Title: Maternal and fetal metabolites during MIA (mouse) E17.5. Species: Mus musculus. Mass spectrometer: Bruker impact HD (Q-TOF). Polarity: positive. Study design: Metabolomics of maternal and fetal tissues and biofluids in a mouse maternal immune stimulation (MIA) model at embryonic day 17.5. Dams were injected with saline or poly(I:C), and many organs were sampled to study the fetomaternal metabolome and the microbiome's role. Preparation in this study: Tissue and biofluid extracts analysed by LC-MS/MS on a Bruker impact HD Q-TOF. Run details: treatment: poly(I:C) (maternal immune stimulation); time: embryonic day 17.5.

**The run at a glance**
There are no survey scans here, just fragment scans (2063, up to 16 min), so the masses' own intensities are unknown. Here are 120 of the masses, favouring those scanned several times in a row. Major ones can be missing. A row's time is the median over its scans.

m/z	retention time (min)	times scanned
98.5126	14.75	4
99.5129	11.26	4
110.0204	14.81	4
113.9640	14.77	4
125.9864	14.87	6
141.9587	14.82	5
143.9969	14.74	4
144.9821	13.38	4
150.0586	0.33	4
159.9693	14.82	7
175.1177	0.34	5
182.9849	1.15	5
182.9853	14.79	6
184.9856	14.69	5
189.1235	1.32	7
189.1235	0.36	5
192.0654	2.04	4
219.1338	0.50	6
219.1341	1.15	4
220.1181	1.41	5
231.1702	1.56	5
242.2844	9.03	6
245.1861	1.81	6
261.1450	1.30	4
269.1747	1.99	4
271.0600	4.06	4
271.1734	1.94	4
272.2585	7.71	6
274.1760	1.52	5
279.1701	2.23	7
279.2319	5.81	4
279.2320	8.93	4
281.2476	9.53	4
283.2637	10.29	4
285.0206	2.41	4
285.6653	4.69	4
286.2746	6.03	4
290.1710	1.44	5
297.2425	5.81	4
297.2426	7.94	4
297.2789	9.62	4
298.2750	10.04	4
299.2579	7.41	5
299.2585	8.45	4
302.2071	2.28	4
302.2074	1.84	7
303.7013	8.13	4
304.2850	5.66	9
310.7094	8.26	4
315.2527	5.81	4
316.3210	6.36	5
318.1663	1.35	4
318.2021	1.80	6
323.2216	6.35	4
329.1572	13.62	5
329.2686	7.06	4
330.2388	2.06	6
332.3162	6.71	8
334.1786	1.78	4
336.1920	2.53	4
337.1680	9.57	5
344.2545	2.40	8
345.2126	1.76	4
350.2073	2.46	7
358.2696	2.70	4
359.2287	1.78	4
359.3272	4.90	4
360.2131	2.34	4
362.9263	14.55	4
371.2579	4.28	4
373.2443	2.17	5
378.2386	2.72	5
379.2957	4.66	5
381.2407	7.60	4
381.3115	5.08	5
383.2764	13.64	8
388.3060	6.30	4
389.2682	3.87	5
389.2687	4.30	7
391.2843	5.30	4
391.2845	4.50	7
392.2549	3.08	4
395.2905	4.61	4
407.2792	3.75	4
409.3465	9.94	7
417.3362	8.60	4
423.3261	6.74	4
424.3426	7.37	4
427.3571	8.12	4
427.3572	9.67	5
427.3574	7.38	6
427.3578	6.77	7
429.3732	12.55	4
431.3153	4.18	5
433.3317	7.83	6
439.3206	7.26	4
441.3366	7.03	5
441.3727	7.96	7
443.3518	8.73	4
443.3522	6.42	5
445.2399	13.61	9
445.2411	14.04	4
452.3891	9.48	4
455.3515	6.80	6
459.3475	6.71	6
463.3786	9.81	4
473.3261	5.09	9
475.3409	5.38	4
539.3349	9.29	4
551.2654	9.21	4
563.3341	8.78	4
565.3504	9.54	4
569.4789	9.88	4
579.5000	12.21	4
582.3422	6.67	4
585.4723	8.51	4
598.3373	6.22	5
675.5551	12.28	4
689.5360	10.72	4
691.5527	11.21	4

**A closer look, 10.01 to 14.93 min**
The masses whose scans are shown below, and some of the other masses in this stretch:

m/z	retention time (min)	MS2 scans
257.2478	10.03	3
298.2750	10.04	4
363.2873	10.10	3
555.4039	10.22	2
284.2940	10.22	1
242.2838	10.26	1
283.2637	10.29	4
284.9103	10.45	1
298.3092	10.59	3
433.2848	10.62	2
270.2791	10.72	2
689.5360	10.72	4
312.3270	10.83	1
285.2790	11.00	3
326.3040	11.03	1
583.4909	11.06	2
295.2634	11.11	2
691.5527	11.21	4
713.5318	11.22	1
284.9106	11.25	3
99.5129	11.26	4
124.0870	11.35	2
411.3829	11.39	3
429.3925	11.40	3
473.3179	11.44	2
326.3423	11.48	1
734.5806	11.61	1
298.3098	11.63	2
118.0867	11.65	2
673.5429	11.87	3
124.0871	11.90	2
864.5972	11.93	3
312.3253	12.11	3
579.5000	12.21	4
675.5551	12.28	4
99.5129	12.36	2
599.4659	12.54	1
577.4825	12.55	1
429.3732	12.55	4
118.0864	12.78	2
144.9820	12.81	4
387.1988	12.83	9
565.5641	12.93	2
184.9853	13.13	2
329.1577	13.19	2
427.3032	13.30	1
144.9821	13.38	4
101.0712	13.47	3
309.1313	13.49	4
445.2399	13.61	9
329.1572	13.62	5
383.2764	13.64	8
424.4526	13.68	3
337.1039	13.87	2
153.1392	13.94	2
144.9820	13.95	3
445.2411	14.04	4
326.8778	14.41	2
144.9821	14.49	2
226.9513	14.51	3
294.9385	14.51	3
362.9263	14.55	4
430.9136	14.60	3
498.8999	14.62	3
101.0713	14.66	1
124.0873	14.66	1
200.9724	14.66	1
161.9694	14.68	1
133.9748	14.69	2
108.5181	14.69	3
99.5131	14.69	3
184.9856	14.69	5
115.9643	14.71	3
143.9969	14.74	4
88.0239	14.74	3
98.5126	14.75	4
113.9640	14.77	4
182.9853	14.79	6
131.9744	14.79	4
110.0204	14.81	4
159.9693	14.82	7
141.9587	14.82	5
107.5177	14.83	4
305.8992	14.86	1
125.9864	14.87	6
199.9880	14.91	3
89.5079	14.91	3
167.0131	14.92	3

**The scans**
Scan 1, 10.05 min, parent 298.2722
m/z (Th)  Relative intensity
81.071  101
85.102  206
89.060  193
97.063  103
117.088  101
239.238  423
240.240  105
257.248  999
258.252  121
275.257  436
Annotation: The ion is C18H36NO2+. This scan alone may not settle the call. (p = 0.92).
Fragment ions: 81.071: C6H9+ | 85.102: C6H13+ | 239.238: C16H31O+ loss of C2H5NO | 257.248: C16H33O2+ loss of C2H3N

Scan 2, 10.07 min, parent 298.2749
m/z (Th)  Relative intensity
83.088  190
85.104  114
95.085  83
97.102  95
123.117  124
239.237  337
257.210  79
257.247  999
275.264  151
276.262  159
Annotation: The ion is C18H36NO2+. (p = 0.94).
Fragment ions: 95.085: C7H11+ | 97.102: C7H13+ | 123.117: C9H15+ | 239.237: C16H31O+ loss of C2H5NO | 257.247: C16H33O2+ loss of C2H3N

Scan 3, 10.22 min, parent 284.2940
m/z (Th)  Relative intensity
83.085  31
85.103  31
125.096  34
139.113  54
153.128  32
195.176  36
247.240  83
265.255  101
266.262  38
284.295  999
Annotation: Ion formula probably C18H38NO+. This scan alone may not settle the call.

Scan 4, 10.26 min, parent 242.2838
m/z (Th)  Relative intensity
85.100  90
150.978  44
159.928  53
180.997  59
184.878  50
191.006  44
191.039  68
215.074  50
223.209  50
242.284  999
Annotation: The ion is C16H36N+.

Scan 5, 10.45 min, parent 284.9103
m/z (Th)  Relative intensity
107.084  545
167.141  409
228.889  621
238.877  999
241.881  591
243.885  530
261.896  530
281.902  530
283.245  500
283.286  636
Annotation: No annotation.

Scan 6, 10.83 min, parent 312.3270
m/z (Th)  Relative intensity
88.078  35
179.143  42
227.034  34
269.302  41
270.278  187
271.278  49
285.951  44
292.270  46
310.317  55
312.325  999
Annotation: The ion is C20H42NO+.

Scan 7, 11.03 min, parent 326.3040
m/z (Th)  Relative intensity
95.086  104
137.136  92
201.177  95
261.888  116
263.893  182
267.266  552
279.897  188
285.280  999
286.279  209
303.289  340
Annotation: Ion formula probably C20H40NO2+.

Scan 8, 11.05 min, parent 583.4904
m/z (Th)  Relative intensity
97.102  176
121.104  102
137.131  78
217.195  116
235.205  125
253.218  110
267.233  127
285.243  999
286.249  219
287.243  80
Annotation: Fragments with one fitting formula: 97.102 C7H13+.

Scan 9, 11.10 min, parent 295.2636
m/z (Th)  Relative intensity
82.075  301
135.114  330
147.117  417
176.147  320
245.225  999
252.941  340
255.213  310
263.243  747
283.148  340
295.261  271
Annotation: The ion is C19H35O2+. Much of the strong signal is not assigned to this ion.

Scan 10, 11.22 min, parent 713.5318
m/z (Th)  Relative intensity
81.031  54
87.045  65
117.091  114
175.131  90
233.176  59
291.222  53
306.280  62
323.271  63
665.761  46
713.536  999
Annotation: Ion formula probably C42H74NaO7+. This ion alone may not settle the call.

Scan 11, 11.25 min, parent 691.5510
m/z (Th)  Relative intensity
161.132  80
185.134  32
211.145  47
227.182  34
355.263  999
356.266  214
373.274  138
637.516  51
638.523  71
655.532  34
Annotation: Likely formula C42H74O7 ([M+H]+, ion C42H75O7+). (p = 0.85).
Possible structures for C42H74O7 [M+H]+ (probability): CCCCCCC(O)CCCCCCCCCCC(=O)OC1CCC2(C)C(C1)CC(O)C1C2CC(O)C2(C)C(C(C)CCC(=O)O)CCC12 (in silico) (13%) | CC(CCC(=O)OCCCCCCCCCCCCCCCCCC(=O)O)C1CCC2C3C(O)CC4CC(O)CCC4(C)C3CC(O)C12C (in silico) (6%) | not listed (81%)
Fragment ions: 161.132: C12H17+ | 355.263: C24H35O2+ | 373.274: C24H37O3+ | 637.516: C42H69O4+ loss of 3 H2O

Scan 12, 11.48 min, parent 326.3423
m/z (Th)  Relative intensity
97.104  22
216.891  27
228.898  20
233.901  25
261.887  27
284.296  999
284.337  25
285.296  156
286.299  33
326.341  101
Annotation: Ion formula probably C21H44NO+. This scan alone may not settle the call. (p = 0.81).
Fragment ions: 284.296: C18H38NO+ loss of C3H6 | 326.341: precursor

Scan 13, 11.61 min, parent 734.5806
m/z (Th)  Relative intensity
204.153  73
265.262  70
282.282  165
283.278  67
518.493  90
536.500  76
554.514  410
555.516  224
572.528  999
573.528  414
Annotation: Likely formula C40H79NO10 ([M+H]+, ion C40H80NO10+). (p = 0.98).
Fragment ions: 536.500: C34H66NO3+ | 554.514: C34H68NO4+ | 555.516: C38H67O2+ | 572.528: C34H70NO5+ | 573.528: C38H69O3+

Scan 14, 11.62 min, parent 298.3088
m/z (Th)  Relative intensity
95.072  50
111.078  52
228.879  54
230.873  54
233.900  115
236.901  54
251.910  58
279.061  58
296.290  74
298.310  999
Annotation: Ion formula probably C19H40NO+. This scan alone may not settle the call.

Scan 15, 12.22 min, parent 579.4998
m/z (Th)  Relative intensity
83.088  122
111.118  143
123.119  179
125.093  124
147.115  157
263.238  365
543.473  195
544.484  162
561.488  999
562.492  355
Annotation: The ion is C36H67O5+. (p = 0.95).
Fragment ions: 263.238: C18H31O+ | 561.488: C36H65O4+ loss of H2O

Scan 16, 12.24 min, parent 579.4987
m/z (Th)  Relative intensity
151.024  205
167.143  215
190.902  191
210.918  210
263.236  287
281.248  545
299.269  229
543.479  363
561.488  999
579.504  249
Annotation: The ion is C36H67O5+. Much of the strong signal is not assigned to this ion.

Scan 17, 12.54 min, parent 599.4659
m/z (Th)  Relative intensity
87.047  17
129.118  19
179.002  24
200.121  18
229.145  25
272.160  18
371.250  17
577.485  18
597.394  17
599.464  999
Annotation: Ion formula probably C36H64NaO5+. This ion alone may not settle the call.

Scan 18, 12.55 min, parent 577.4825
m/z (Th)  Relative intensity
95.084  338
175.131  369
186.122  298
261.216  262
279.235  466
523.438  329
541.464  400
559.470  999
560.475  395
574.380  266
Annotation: Mass differences fit H2O to 559.470, 2 H2O to 541.464.

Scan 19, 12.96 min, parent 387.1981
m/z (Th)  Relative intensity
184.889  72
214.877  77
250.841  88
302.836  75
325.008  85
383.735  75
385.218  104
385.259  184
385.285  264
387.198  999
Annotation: Unassigned.

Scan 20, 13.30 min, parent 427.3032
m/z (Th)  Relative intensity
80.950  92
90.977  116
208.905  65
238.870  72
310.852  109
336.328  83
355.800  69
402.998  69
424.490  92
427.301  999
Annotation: Unknown.

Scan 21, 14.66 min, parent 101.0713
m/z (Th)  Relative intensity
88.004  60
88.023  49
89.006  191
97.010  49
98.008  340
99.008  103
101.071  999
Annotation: Ion formula probably C4H9N2O+. This scan alone may not settle the call.

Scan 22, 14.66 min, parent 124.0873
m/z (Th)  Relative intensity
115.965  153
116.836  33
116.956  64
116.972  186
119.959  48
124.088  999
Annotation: Ion formula probably C6H10N3+.

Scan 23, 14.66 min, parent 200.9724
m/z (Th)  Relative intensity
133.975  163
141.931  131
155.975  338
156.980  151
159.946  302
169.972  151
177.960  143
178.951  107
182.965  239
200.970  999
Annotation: Reads as inorganic or metal-containing ion. This scan alone may not settle the call. (p = 0.78)

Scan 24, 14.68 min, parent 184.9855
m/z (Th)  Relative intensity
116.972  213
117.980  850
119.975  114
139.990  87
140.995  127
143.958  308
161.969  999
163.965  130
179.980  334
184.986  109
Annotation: Reads as inorganic or metal-containing ion. (p = 0.80)

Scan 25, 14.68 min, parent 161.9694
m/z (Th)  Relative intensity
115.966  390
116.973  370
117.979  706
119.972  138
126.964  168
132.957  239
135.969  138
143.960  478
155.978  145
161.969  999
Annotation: Reads as inorganic or metal-containing ion. (p = 0.80)

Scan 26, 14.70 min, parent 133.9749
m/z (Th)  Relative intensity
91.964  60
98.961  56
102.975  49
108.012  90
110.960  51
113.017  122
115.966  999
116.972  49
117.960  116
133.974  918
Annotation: Reads as inorganic or metal-containing ion. (p = 0.80)

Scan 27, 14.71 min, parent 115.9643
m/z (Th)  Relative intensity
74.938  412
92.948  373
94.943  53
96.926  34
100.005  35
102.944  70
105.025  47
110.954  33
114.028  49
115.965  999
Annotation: Reads as inorganic or metal-containing ion. (p = 0.80)

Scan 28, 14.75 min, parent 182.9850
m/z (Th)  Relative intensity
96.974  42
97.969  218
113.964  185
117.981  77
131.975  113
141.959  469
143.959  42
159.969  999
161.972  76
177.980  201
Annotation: Reads as inorganic or metal-containing ion. (p = 0.80)

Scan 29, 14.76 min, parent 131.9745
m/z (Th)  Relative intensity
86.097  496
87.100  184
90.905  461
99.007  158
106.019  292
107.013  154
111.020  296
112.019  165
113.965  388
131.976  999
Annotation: Reads as iron adduct ion (FeC2H6NO2+). This scan alone may not settle the call. (p = 0.95)

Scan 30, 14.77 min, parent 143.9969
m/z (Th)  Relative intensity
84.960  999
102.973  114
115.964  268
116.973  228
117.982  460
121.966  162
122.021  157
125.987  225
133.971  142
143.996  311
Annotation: Reads as inorganic or metal-containing ion. (p = 0.80)

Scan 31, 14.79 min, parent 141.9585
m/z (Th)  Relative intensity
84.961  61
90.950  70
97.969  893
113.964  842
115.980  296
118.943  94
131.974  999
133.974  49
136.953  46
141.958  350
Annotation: Reads as inorganic or metal-containing ion. (p = 0.80)

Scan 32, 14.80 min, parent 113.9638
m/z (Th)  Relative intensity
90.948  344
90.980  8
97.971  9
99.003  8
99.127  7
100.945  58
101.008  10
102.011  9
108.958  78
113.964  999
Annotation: Reads as inorganic or metal-containing ion. (p = 0.80)

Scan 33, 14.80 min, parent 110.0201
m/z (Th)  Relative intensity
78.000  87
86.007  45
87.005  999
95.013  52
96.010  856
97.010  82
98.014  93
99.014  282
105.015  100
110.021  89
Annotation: Reads as inorganic or metal-containing ion. This scan alone may not settle the call. (p = 0.79)

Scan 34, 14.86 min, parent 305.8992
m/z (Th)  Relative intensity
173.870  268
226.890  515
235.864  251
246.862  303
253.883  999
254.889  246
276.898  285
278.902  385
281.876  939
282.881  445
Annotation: Reads as inorganic or metal-containing ion. This scan alone may not settle the call. (p = 0.78)

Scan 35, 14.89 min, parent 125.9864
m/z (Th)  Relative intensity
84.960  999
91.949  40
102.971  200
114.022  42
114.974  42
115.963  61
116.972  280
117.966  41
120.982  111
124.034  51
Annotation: Reads as inorganic or metal-containing ion. (p = 0.80)

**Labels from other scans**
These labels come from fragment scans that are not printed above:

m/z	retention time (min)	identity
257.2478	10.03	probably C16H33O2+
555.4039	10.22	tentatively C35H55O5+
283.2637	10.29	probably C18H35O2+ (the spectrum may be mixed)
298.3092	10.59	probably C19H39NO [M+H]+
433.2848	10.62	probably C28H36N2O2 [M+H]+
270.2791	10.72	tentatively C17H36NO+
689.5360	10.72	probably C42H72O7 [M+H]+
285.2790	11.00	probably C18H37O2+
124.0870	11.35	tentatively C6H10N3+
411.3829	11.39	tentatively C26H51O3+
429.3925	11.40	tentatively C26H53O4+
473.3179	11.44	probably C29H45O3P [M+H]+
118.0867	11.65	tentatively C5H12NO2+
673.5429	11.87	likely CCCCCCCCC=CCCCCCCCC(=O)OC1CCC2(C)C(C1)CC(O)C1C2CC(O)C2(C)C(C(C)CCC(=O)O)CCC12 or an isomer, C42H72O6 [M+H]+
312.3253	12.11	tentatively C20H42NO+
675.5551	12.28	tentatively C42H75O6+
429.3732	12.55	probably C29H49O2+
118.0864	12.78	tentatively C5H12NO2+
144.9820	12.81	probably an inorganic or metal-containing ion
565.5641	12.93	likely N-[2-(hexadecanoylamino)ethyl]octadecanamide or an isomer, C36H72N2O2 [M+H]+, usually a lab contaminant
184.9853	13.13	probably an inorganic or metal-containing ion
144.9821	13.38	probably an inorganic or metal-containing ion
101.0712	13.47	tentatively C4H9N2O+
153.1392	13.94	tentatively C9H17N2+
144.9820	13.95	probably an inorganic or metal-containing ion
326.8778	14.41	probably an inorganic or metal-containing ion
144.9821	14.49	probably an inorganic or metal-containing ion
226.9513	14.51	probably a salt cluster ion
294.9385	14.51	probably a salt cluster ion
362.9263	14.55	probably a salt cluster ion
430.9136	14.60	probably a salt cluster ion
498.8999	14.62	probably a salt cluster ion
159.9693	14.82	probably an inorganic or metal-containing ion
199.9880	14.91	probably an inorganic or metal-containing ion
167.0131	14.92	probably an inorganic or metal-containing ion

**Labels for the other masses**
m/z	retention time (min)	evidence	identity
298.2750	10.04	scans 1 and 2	probably C18H36NO2+
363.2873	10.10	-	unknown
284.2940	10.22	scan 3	tentatively C18H38NO+
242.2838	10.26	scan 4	probably C16H36N+
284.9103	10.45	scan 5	unknown
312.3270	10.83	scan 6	probably C20H42NO+
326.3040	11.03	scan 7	tentatively C20H40NO2+
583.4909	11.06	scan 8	unknown
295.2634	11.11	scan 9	probably C19H35O2+ (the spectrum may be mixed)
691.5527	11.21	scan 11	probably C42H74O7 [M+H]+
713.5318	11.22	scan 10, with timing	probably [M+Na]+ of the molecule that gives 691.5527 (C42H74O7)
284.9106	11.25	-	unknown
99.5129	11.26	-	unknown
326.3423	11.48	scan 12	tentatively C21H44NO+
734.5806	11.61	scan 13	probably C40H79NO10 [M+H]+
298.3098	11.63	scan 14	tentatively C19H40NO+
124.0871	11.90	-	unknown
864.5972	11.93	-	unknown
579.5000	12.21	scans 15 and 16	C36H67O5+
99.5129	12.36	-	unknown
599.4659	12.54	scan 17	tentatively C36H64NaO5+
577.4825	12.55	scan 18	unknown
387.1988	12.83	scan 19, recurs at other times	unknown (perhaps background, or a peak's tail)
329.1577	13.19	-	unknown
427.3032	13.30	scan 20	unknown
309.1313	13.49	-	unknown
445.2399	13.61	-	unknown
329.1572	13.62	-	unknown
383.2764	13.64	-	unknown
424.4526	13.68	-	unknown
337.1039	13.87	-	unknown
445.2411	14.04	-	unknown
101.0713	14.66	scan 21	tentatively C4H9N2O+
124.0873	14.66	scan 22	tentatively C6H10N3+
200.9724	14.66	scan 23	probably an inorganic or metal-containing ion
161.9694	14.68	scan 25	probably an inorganic or metal-containing ion
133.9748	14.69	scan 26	probably an inorganic or metal-containing ion
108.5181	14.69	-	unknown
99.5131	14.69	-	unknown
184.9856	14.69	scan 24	probably an inorganic or metal-containing ion
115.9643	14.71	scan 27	probably an inorganic or metal-containing ion
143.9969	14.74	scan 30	probably an inorganic or metal-containing ion
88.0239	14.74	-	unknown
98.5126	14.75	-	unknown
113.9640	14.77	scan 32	probably an inorganic or metal-containing ion
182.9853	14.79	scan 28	probably an inorganic or metal-containing ion
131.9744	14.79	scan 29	probably an iron adduct ion
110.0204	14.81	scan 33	probably an inorganic or metal-containing ion
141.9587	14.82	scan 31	probably an inorganic or metal-containing ion
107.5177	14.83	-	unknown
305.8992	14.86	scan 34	probably an inorganic or metal-containing ion
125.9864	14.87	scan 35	probably an inorganic or metal-containing ion
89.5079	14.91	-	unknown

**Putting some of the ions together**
- At 11.21 min, 2 masses probably come from one molecule, C42H74O7: 691.5527 [M+H]+ and 713.5318 [M+Na]+.